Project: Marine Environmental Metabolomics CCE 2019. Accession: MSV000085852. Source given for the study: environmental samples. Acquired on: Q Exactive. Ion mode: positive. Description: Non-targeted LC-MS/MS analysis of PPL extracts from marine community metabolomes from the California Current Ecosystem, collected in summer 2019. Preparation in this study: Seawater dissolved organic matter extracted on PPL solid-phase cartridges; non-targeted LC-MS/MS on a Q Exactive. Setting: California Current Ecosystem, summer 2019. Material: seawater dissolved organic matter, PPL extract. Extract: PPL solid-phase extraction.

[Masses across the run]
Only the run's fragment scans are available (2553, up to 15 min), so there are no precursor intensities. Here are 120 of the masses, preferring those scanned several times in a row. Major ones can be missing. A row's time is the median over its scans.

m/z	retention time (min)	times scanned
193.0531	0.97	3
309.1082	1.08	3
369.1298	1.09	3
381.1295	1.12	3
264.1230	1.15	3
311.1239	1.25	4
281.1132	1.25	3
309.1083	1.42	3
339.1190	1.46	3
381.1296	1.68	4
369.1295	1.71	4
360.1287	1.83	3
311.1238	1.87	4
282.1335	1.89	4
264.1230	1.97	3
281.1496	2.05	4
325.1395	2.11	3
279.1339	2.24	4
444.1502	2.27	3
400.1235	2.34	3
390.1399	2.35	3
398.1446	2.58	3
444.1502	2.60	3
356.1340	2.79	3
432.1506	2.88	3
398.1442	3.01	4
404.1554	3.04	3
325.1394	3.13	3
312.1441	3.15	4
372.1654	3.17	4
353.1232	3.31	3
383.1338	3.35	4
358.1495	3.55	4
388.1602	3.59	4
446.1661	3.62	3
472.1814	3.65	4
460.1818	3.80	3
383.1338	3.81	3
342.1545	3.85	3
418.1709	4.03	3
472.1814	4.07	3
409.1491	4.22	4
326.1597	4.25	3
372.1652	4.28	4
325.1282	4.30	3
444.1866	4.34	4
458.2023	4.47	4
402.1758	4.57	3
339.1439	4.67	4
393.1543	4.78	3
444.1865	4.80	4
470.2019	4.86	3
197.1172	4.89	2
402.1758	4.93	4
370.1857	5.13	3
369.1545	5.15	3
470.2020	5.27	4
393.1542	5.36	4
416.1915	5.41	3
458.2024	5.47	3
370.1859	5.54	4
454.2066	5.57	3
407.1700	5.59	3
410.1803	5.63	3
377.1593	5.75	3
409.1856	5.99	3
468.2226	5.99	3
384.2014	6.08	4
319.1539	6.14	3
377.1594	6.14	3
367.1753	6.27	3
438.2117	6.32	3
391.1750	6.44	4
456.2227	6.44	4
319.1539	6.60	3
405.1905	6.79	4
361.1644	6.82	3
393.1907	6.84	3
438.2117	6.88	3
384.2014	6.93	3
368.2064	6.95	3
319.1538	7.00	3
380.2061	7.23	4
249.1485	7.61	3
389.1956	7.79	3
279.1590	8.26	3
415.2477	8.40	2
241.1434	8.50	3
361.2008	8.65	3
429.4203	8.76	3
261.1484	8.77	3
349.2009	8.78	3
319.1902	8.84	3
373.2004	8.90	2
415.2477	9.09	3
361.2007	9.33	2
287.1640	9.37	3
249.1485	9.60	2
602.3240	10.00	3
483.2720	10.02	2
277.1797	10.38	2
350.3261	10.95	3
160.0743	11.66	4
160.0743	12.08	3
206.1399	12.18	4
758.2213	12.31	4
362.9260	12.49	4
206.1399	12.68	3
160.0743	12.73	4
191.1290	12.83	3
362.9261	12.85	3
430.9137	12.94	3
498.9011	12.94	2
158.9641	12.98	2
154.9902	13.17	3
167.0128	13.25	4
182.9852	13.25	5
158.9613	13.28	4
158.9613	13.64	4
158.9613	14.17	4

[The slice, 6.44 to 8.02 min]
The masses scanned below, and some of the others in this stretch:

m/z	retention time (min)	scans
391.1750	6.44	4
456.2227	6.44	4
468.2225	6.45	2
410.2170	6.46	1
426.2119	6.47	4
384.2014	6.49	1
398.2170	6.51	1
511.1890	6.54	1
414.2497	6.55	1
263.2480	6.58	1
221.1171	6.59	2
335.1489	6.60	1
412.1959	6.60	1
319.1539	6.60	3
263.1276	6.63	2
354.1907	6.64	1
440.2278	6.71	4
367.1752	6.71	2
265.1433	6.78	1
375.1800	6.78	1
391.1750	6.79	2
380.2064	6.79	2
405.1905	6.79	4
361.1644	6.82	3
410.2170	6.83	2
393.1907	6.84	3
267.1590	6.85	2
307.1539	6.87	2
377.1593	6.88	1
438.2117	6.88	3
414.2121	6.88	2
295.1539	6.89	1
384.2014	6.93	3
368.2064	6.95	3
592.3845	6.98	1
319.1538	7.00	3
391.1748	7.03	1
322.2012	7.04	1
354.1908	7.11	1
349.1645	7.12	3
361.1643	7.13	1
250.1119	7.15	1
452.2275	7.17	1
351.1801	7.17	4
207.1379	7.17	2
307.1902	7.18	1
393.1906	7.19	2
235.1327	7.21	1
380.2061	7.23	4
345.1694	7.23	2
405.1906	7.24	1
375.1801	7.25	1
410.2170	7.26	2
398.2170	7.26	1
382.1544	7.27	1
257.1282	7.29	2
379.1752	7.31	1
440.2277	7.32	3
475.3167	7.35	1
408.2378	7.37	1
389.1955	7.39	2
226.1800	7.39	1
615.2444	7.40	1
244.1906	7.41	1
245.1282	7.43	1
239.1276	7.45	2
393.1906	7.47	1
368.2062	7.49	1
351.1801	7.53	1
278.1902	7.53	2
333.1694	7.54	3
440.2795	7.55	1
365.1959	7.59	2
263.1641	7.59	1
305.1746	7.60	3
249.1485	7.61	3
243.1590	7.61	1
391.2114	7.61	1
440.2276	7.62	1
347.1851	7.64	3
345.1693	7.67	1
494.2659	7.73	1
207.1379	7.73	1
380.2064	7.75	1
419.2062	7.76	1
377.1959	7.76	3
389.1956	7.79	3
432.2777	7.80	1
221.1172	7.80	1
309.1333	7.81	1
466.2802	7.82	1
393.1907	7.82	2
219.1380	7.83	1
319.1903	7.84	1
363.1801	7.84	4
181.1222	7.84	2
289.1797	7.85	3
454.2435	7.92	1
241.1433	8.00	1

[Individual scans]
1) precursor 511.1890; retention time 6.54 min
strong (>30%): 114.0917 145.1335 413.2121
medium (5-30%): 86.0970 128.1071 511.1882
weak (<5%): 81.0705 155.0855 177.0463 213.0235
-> Fragments with one fitting formula: 145.1335 C7H17N2O+, 128.1071 C7H14NO+, 114.0917 C6H12NO+, 86.0970 C5H12N+. Commonly read as 86.0970 (leucine or isoleucine immonium), though other structures fit.

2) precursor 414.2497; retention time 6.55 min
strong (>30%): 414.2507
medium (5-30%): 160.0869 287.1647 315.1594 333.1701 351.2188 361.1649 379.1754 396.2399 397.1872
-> Tentative composition C21H36NO7+. This scan alone may not settle the call.

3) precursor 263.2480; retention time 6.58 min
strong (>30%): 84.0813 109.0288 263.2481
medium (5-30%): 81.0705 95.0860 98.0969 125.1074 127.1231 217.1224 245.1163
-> Ion formula C17H31N2+; adduct and structure open. This scan alone may not settle the call. Estimated probability 0.97.
Assigned peaks: 81.0705: C6H9+; 84.0813: C5H10N+; 95.0860: C7H11+; 98.0969: C6H12N+; 125.1074: C7H13N2+; 127.1231: C7H15N2+; 263.2481: precursor

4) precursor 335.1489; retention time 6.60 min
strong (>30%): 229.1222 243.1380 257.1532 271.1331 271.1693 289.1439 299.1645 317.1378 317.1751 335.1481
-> Ion formula C18H23O6+; adduct and structure open. Estimated probability 0.99.
Assigned peaks: 229.1222: C15H17O2+; 243.1380: C16H19O2+ (loss of C2H4O4); 271.1331: C17H19O3+ (loss of CH2O2 + H2O); 289.1439: C17H21O4+ (loss of CH2O2); 335.1481: precursor

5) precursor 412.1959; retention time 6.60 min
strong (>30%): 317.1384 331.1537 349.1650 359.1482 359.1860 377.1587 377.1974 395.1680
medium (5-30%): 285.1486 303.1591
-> Likely formula C20H26O8 ([M+NH4]+, ion C20H30NO8+).

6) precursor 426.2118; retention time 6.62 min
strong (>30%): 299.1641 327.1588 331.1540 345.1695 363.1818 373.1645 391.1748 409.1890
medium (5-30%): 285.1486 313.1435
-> Likely formula C21H28O8 ([M+NH4]+, ion C21H32NO8+). Estimated probability 0.90.
Assigned peaks: 285.1486: C18H21O3+; 299.1641: C19H23O3+; 313.1435: C19H21O4+; 331.1540: C19H23O5+; 345.1695: C20H25O5+; 363.1818: C20H27O6+ (loss of CH5NO2); 373.1645: C21H25O6+ (loss of 2 H2O + NH3)

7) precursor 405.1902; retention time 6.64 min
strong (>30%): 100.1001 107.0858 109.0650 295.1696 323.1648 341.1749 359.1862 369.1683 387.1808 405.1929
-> Likely formula C22H28O7 ([M+H]+, ion C22H29O7+). Estimated probability 0.84.
Assigned peaks: 107.0858: C8H11+; 109.0650: C7H9O+; 295.1696: C20H23O2+; 323.1648: C21H23O3+; 341.1749: C21H25O4+ (loss of CH2O2 + H2O); 359.1862: C21H27O5+ (loss of CH2O2); 387.1808: C22H27O6+ (loss of H2O); 405.1929: precursor

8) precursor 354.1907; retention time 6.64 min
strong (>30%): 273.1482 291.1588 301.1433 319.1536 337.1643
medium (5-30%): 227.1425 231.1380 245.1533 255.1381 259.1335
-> Likely formula C18H24O6 ([M+NH4]+, ion C18H28NO6+).

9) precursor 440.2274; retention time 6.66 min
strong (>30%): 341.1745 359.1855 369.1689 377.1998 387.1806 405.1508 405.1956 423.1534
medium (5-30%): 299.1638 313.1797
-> Likely formula C22H30O8 ([M+NH4]+, ion C22H34NO8+). Estimated probability 0.94.
Assigned peaks: 313.1797: C20H25O3+; 359.1855: C21H27O5+; 387.1806: C22H27O6+ (loss of 2 H2O + NH3)

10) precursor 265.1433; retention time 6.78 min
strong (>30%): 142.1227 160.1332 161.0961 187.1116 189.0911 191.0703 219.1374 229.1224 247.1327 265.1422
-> Losses from the precursor: H2O to 247.1327, 2 H2O to 229.1224, CH2O2 to 219.1374. Fragments with one fitting formula: 161.0961 C11H13O+, 160.1332 C8H18NO2+, 142.1227 C8H16NO+.

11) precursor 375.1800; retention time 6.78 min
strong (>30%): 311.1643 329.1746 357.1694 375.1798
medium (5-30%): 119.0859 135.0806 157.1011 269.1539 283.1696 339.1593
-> Ion formula C21H27O6+; adduct and structure open. Estimated probability 1.00.
Assigned peaks: 119.0859: C9H11+; 135.0806: C9H11O+; 269.1539: C18H21O2+; 283.1696: C19H23O2+ (loss of C2H4O4); 311.1643: C20H23O3+ (loss of CH2O2 + H2O); 329.1746: C20H25O4+ (loss of CH2O2); 339.1593: C21H23O4+ (loss of 2 H2O); 375.1798: precursor

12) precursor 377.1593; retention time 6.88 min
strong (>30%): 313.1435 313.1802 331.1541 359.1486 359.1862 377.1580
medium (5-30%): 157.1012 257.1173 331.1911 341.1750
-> Losses from the precursor: CH2O2 to 331.1541, CH2O2 + H2O to 313.1435.

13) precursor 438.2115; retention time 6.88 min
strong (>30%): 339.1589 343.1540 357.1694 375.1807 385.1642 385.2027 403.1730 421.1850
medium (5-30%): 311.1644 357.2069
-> Likely formula C22H28O8 ([M+NH4]+, ion C22H32NO8+). Estimated probability 0.96.
Assigned peaks: 311.1644: C20H23O3+; 343.1540: C20H23O5+; 375.1807: C21H27O6+ (loss of CH5NO2)

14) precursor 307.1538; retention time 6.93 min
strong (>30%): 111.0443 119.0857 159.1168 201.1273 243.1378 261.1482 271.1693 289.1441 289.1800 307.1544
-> Likely formula C17H22O5 ([M+H]+, ion C17H23O5+). Estimated probability 0.79.
Assigned peaks: 111.0443: C6H7O2+; 119.0857: C9H11+; 159.1168: C12H15+; 201.1273: C14H17O+; 243.1378: C16H19O2+ (loss of CH2O2 + H2O); 289.1441: C17H21O4+ (loss of H2O); 307.1544: precursor

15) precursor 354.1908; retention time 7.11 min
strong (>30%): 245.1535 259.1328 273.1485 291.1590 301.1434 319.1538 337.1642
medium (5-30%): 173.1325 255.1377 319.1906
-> Likely formula C18H24O6 ([M+NH4]+, ion C18H28NO6+). Estimated probability 0.98.
Assigned peaks: 173.1325: C13H17+; 245.1535: C16H21O2+; 255.1377: C17H19O2+; 259.1328: C16H19O3+; 273.1485: C17H21O3+; 291.1590: C17H23O4+ (loss of CH5NO2); 301.1434: C18H21O4+ (loss of 2 H2O + NH3)

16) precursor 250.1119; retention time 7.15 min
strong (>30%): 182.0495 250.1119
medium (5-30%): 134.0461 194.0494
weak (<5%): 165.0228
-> [M+H]+ of C11H15N5S; best candidate, uncertain: N-(3-methylbut-2-enyl)-2-methylsulfanyl-7H-purin-6-amine, CSc1nc(NCC=C(C)C)c2[nH]cnc2n1. Estimated probability 0.61.
Assigned peaks: 134.0461: C5H4N5+; 182.0495: C6H8N5S+ (loss of C5H8); 194.0494: C7H8N5S+ (loss of C4H8); 250.1119: precursor
Possible structures for C11H15N5S [M+H]+ (probability): 61% N-(3-methylbut-2-enyl)-2-methylsulfanyl-7H-purin-6-amine, CSc1nc(NCC=C(C)C)c2[nH]cnc2n1; 39% none of these

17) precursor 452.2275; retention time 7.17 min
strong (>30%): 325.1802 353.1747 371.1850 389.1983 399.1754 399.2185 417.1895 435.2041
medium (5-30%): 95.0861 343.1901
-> Likely formula C23H30O8 ([M+NH4]+, ion C23H34NO8+). Estimated probability 0.96.
Assigned peaks: 95.0861: C7H11+; 325.1802: C21H25O3+; 353.1747: C22H25O4+

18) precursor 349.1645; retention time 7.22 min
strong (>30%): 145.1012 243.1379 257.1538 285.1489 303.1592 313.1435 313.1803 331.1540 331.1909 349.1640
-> Likely formula C19H24O6 ([M+H]+, ion C19H25O6+). Estimated probability 0.88.
Assigned peaks: 243.1379: C16H19O2+; 257.1538: C17H21O2+ (loss of C2H4O4); 285.1489: C18H21O3+ (loss of CH2O2 + H2O); 303.1592: C18H23O4+ (loss of CH2O2); 313.1435: C19H21O4+ (loss of 2 H2O); 331.1540: C19H23O5+ (loss of H2O); 349.1640: precursor

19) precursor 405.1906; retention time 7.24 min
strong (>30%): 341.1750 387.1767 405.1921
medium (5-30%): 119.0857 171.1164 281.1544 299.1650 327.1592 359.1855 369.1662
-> Likely formula C22H28O7 ([M+H]+, ion C22H29O7+). Estimated probability 0.86.
Assigned peaks: 119.0857: C9H11+; 171.1164: C13H15+; 281.1544: C19H21O2+; 299.1650: C19H23O3+; 327.1592: C20H23O4+ (loss of C2H6O3); 341.1750: C21H25O4+ (loss of CH2O2 + H2O); 359.1855: C21H27O5+ (loss of CH2O2); 405.1921: precursor

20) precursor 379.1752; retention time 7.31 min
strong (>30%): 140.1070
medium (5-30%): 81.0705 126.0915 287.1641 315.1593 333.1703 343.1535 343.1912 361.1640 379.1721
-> Likely formula C20H26O7 ([M+H]+, ion C20H27O7+). Much of the strong signal is not assigned to this ion.

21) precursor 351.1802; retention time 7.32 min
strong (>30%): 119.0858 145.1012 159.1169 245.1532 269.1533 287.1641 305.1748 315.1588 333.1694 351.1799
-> Likely formula C19H26O6 ([M+H]+, ion C19H27O6+). Estimated probability 0.90.
Assigned peaks: 119.0858: C9H11+; 159.1169: C12H15+; 287.1641: C18H23O3+ (loss of CH2O2 + H2O); 305.1748: C18H25O4+ (loss of CH2O2); 351.1799: precursor

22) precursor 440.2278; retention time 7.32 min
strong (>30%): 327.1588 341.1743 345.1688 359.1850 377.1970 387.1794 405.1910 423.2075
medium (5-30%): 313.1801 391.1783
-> Likely formula C22H30O8 ([M+NH4]+, ion C22H34NO8+).

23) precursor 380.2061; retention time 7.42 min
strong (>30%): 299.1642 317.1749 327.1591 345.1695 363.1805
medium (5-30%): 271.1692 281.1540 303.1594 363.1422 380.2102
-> Likely formula C20H26O6 ([M+NH4]+, ion C20H30NO6+). Estimated probability 0.98.
Assigned peaks: 271.1692: C18H23O2+; 281.1540: C19H21O2+; 299.1642: C19H23O3+; 303.1594: C18H23O4+ (loss of C2H7NO2); 317.1749: C19H25O4+ (loss of CH5NO2); 327.1591: C20H23O4+ (loss of 2 H2O + NH3); 363.1805: C20H27O6+ (loss of NH3); 380.2102: precursor

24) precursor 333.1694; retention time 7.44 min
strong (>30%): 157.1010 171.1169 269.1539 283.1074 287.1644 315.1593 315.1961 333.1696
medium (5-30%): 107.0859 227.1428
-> Ion formula C19H25O5+; adduct and structure open. Estimated probability 1.00.
Assigned peaks: 107.0859: C8H11+; 171.1169: C13H15+; 227.1428: C16H19O+; 269.1539: C18H21O2+ (loss of CH2O2 + H2O); 287.1644: C18H23O3+ (loss of CH2O2); 315.1593: C19H23O4+ (loss of H2O); 333.1696: precursor

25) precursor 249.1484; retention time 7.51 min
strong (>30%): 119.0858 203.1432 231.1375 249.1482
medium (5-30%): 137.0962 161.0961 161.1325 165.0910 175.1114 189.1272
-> Likely formula C15H20O3 ([M+H]+, ion C15H21O3+). Estimated probability 0.79.
Assigned peaks: 119.0858: C9H11+; 137.0962: C9H13O+; 161.0961: C11H13O+ (loss of C4H8O2); 161.1325: C12H17+ (loss of C3H4O3); 165.0910: C10H13O2+ (loss of C5H8O); 175.1114: C12H15O+ (loss of C3H6O2); 189.1272: C13H17O+ (loss of C2H4O2); 203.1432: C14H19O+ (loss of CH2O2); 249.1482: precursor

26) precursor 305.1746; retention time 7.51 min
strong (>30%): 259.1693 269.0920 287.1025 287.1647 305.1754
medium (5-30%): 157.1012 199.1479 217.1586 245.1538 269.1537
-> Ion formula C18H25O4+; adduct and structure open. Estimated probability 1.00.
Assigned peaks: 199.1479: C15H19+; 217.1586: C15H21O+ (loss of C3H4O3); 245.1538: C16H21O2+ (loss of C2H4O2); 259.1693: C17H23O2+ (loss of CH2O2); 269.1537: C18H21O2+ (loss of 2 H2O); 287.1647: C18H23O3+ (loss of H2O); 305.1754: precursor

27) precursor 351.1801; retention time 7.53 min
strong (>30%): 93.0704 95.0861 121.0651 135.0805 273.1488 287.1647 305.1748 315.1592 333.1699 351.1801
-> Losses from the precursor: H2O to 333.1699, 2 H2O to 315.1592, CH2O2 to 305.1748, CH2O2 + H2O to 287.1647. Fragments with one fitting formula: 135.0805 C9H11O+, 121.0651 C8H9O+, 95.0861 C7H11+, 93.0704 C7H9+.

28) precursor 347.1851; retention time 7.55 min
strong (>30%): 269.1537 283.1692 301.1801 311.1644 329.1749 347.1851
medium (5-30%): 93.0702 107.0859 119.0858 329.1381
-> Losses from the precursor: H2O to 329.1749, 2 H2O to 311.1644, CH2O2 to 301.1801, CH2O2 + H2O to 283.1692. Fragments with one fitting formula: 119.0858 C9H11+, 107.0859 C8H11+, 93.0702 C7H9+.

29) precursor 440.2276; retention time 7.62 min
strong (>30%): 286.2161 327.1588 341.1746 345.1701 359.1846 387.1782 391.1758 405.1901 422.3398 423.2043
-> Ion formula C22H34NO8+; adduct and structure open. Estimated probability 1.00.
Assigned peaks: 341.1746: C21H25O4+; 345.1701: C20H25O5+; 391.1758: C21H27O7+

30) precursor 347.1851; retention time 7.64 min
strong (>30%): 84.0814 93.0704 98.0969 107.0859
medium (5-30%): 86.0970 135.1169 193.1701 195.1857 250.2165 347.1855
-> Fragments with one fitting formula: 135.1169 C10H15+, 107.0859 C8H11+, 98.0969 C6H12N+, 93.0704 C7H9+, 86.0970 C5H12N+, 84.0814 C5H10N+. Commonly read as 84.0814 (lysine or pipecolate immonium), though other structures fit.

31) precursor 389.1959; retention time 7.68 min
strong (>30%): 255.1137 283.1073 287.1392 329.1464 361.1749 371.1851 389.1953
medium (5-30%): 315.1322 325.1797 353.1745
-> Losses from the precursor: CH2O2 + H2O to 325.1797.

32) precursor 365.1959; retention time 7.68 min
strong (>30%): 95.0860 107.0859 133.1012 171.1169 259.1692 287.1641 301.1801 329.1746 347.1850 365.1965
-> Likely formula C20H28O6 ([M+H]+, ion C20H29O6+). Estimated probability 0.93.
Assigned peaks: 95.0860: C7H11+; 107.0859: C8H11+; 171.1169: C13H15+; 259.1692: C17H23O2+; 287.1641: C18H23O3+ (loss of C2H6O3); 301.1801: C19H25O3+ (loss of CH2O2 + H2O); 365.1965: precursor

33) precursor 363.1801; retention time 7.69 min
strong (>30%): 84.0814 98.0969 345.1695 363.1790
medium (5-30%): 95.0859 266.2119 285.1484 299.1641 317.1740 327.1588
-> Losses from the precursor: H2O to 345.1695, 2 H2O to 327.1588, CH2O2 + H2O to 299.1641. Fragments with one fitting formula: 98.0969 C6H12N+, 95.0859 C7H11+, 84.0814 C5H10N+. Commonly read as 84.0814 (lysine or pipecolate immonium), though other structures fit.

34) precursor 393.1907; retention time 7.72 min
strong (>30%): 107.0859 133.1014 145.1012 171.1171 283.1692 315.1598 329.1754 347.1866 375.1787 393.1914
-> Likely formula C21H28O7 ([M+H]+, ion C21H29O7+). Estimated probability 0.92.
Assigned peaks: 107.0859: C8H11+; 171.1171: C13H15+; 283.1692: C19H23O2+; 315.1598: C19H23O4+ (loss of C2H6O3); 329.1754: C20H25O4+ (loss of CH2O2 + H2O); 347.1866: C20H27O5+ (loss of CH2O2); 393.1914: precursor

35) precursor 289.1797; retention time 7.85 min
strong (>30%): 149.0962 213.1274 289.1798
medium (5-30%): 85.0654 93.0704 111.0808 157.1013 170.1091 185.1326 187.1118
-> Ion formula C18H25O3+; adduct and structure open. This scan alone may not settle the call. Estimated probability 0.98.
Assigned peaks: 85.0654: C5H9O+; 93.0704: C7H9+; 111.0808: C7H11O+; 149.0962: C10H13O+; 170.1091: C13H14+•; 185.1326: C14H17+; 187.1118: C13H15O+; 213.1274: C15H17O+ (loss of C3H8O2); 289.1798: precursor

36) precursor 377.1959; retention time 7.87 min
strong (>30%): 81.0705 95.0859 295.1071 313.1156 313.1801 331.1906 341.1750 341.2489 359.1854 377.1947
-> Likely formula C21H28O6 ([M+H]+, ion C21H29O6+). Estimated probability 0.88.
Assigned peaks: 81.0705: C6H9+; 95.0859: C7H11+; 313.1801: C20H25O3+ (loss of CH2O2 + H2O); 331.1906: C20H27O4+ (loss of CH2O2); 341.1750: C21H25O4+ (loss of 2 H2O); 359.1854: C21H27O5+ (loss of H2O); 377.1947: precursor

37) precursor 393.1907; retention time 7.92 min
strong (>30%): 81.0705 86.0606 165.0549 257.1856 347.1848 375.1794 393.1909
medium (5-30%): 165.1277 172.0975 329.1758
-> Likely formula C21H28O7 ([M+H]+, ion C21H29O7+). Estimated probability 0.86.
Assigned peaks: 81.0705: C6H9+; 165.0549: C9H9O3+; 165.1277: C11H17O+; 329.1758: C20H25O4+ (loss of CH2O2 + H2O); 393.1909: precursor

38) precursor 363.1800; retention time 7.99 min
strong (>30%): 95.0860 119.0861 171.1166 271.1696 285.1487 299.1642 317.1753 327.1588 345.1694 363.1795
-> Likely formula C20H26O6 ([M+H]+, ion C20H27O6+). Estimated probability 0.92.
Assigned peaks: 95.0860: C7H11+; 119.0861: C9H11+; 171.1166: C13H15+; 271.1696: C18H23O2+ (loss of C2H4O4); 285.1487: C18H21O3+ (loss of C2H6O3); 299.1642: C19H23O3+ (loss of CH2O2 + H2O); 317.1753: C19H25O4+ (loss of CH2O2); 363.1795: precursor

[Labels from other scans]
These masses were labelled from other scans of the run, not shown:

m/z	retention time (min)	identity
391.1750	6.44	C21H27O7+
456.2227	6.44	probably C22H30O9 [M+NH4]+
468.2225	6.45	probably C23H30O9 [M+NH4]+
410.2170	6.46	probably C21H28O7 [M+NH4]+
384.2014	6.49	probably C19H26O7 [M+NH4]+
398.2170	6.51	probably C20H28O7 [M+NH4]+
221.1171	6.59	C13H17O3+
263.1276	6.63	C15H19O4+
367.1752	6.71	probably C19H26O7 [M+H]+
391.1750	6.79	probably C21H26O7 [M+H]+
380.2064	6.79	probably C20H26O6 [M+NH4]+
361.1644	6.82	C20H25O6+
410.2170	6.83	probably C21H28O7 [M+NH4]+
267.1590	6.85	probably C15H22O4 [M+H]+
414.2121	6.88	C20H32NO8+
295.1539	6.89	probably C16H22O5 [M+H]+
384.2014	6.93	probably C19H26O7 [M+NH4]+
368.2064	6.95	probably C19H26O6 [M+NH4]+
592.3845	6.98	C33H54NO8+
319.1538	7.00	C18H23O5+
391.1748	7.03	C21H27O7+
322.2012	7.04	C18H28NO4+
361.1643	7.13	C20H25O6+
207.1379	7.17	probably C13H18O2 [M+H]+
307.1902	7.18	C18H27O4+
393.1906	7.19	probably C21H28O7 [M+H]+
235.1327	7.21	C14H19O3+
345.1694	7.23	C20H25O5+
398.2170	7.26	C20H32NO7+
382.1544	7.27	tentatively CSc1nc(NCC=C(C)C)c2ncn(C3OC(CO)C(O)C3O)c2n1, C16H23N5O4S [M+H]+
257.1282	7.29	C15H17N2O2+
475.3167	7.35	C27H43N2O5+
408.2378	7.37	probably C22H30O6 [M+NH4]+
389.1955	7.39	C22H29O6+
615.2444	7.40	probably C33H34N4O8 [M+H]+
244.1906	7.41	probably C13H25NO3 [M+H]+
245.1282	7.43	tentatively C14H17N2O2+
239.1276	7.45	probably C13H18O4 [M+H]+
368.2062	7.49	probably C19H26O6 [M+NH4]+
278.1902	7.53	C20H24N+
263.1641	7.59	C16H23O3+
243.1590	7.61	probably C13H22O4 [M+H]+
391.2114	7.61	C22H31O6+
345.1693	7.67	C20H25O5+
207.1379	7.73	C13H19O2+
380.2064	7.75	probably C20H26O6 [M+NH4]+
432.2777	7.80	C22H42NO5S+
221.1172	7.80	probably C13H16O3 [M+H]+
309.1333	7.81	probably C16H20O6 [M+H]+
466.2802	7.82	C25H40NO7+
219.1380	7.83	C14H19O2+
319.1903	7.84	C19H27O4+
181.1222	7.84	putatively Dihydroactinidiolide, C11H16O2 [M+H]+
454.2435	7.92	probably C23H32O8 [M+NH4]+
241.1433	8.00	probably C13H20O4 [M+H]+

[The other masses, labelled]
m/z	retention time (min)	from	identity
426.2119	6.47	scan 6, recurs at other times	probably C21H28O8 [M+NH4]+ (perhaps background, or a peak's tail)
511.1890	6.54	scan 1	unlabelled
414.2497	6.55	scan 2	tentatively C21H36NO7+
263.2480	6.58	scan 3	probably C17H31N2+
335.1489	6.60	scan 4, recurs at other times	C18H23O6+ (perhaps background, or a peak's tail)
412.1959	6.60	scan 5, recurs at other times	probably C20H26O8 [M+NH4]+ (perhaps background, or a peak's tail)
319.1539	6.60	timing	probably [M+H-H2O]+ of the molecule that gives 354.1907 (C18H24O6)
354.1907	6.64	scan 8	probably C18H24O6 [M+NH4]+
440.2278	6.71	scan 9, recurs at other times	probably C22H30O8 [M+NH4]+ (perhaps background, or a peak's tail)
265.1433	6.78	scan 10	unlabelled
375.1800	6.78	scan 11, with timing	probably [M+H-H2O]+ of the molecule that gives 410.2170 (C21H28O7)
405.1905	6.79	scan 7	probably C22H28O7 [M+H]+
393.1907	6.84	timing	probably [M+H]+ of the molecule that gives 410.2170 (C21H28O7)
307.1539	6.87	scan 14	probably C17H22O5 [M+H]+
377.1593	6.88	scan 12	unlabelled
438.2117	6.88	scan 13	probably C22H28O8 [M+NH4]+
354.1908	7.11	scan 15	probably C18H24O6 [M+NH4]+
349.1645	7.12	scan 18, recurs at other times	probably C19H24O6 [M+H]+ (perhaps background, or a peak's tail)
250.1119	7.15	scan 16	tentatively N-(3-methylbut-2-enyl)-2-methylsulfanyl-7H-purin-6-amine, C11H15N5S [M+H]+
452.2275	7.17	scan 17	probably C23H30O8 [M+NH4]+
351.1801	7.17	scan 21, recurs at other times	probably C19H26O6 [M+H]+ (perhaps background, or a peak's tail)
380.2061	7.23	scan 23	probably C20H26O6 [M+NH4]+
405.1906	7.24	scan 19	probably C22H28O7 [M+H]+
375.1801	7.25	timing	probably [M+H-H2O]+ of the molecule that gives 393.1906 (C21H28O7)
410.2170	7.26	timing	probably [M+NH4]+ of the molecule that gives 393.1906 (C21H28O7)
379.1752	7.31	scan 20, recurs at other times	probably C20H26O7 [M+H]+ (the spectrum may be mixed) (perhaps background, or a peak's tail)
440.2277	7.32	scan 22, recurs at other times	probably C22H30O8 [M+NH4]+ (perhaps background, or a peak's tail)
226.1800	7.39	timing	probably [M+H-H2O]+ of the molecule that gives 244.1906 (C13H25NO3)
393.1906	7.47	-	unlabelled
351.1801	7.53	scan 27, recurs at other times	unlabelled (perhaps background, or a peak's tail)
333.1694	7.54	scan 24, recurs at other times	C19H25O5+ (perhaps background, or a peak's tail)
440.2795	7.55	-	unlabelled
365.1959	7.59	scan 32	probably C20H28O6 [M+H]+
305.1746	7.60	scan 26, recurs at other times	C18H25O4+ (perhaps background, or a peak's tail)
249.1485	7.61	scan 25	probably C15H20O3 [M+H]+
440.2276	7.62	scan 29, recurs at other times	C22H34NO8+ (perhaps background, or a peak's tail)
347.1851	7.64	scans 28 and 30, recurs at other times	unlabelled (perhaps background, or a peak's tail)
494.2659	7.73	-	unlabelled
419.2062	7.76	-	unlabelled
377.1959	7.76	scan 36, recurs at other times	probably C21H28O6 [M+H]+ (perhaps background, or a peak's tail)
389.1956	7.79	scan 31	unlabelled
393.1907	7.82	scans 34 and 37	probably C21H28O7 [M+H]+
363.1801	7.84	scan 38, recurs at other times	probably C20H26O6 [M+H]+ (perhaps background, or a peak's tail)
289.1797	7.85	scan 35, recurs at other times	probably C18H25O3+ (perhaps background, or a peak's tail)

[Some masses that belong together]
- At 6.64 min, 2 masses probably come from one molecule, C18H24O6: 354.1907 [M+NH4]+ and 319.1539 [M+H-H2O]+.
- At 6.83 min, 3 masses probably come from one molecule, C21H28O7: 410.2170 [M+NH4]+, 393.1907 [M+H]+ and 375.1800 [M+H-H2O]+.
- At 7.19 min, 3 masses probably come from one molecule, C21H28O7: 393.1906 [M+H]+, 410.2170 [M+NH4]+ and 375.1801 [M+H-H2O]+.
- At 7.41 min, 2 masses probably come from one molecule, C13H25NO3: 244.1906 [M+H]+ and 226.1800 [M+H-H2O]+.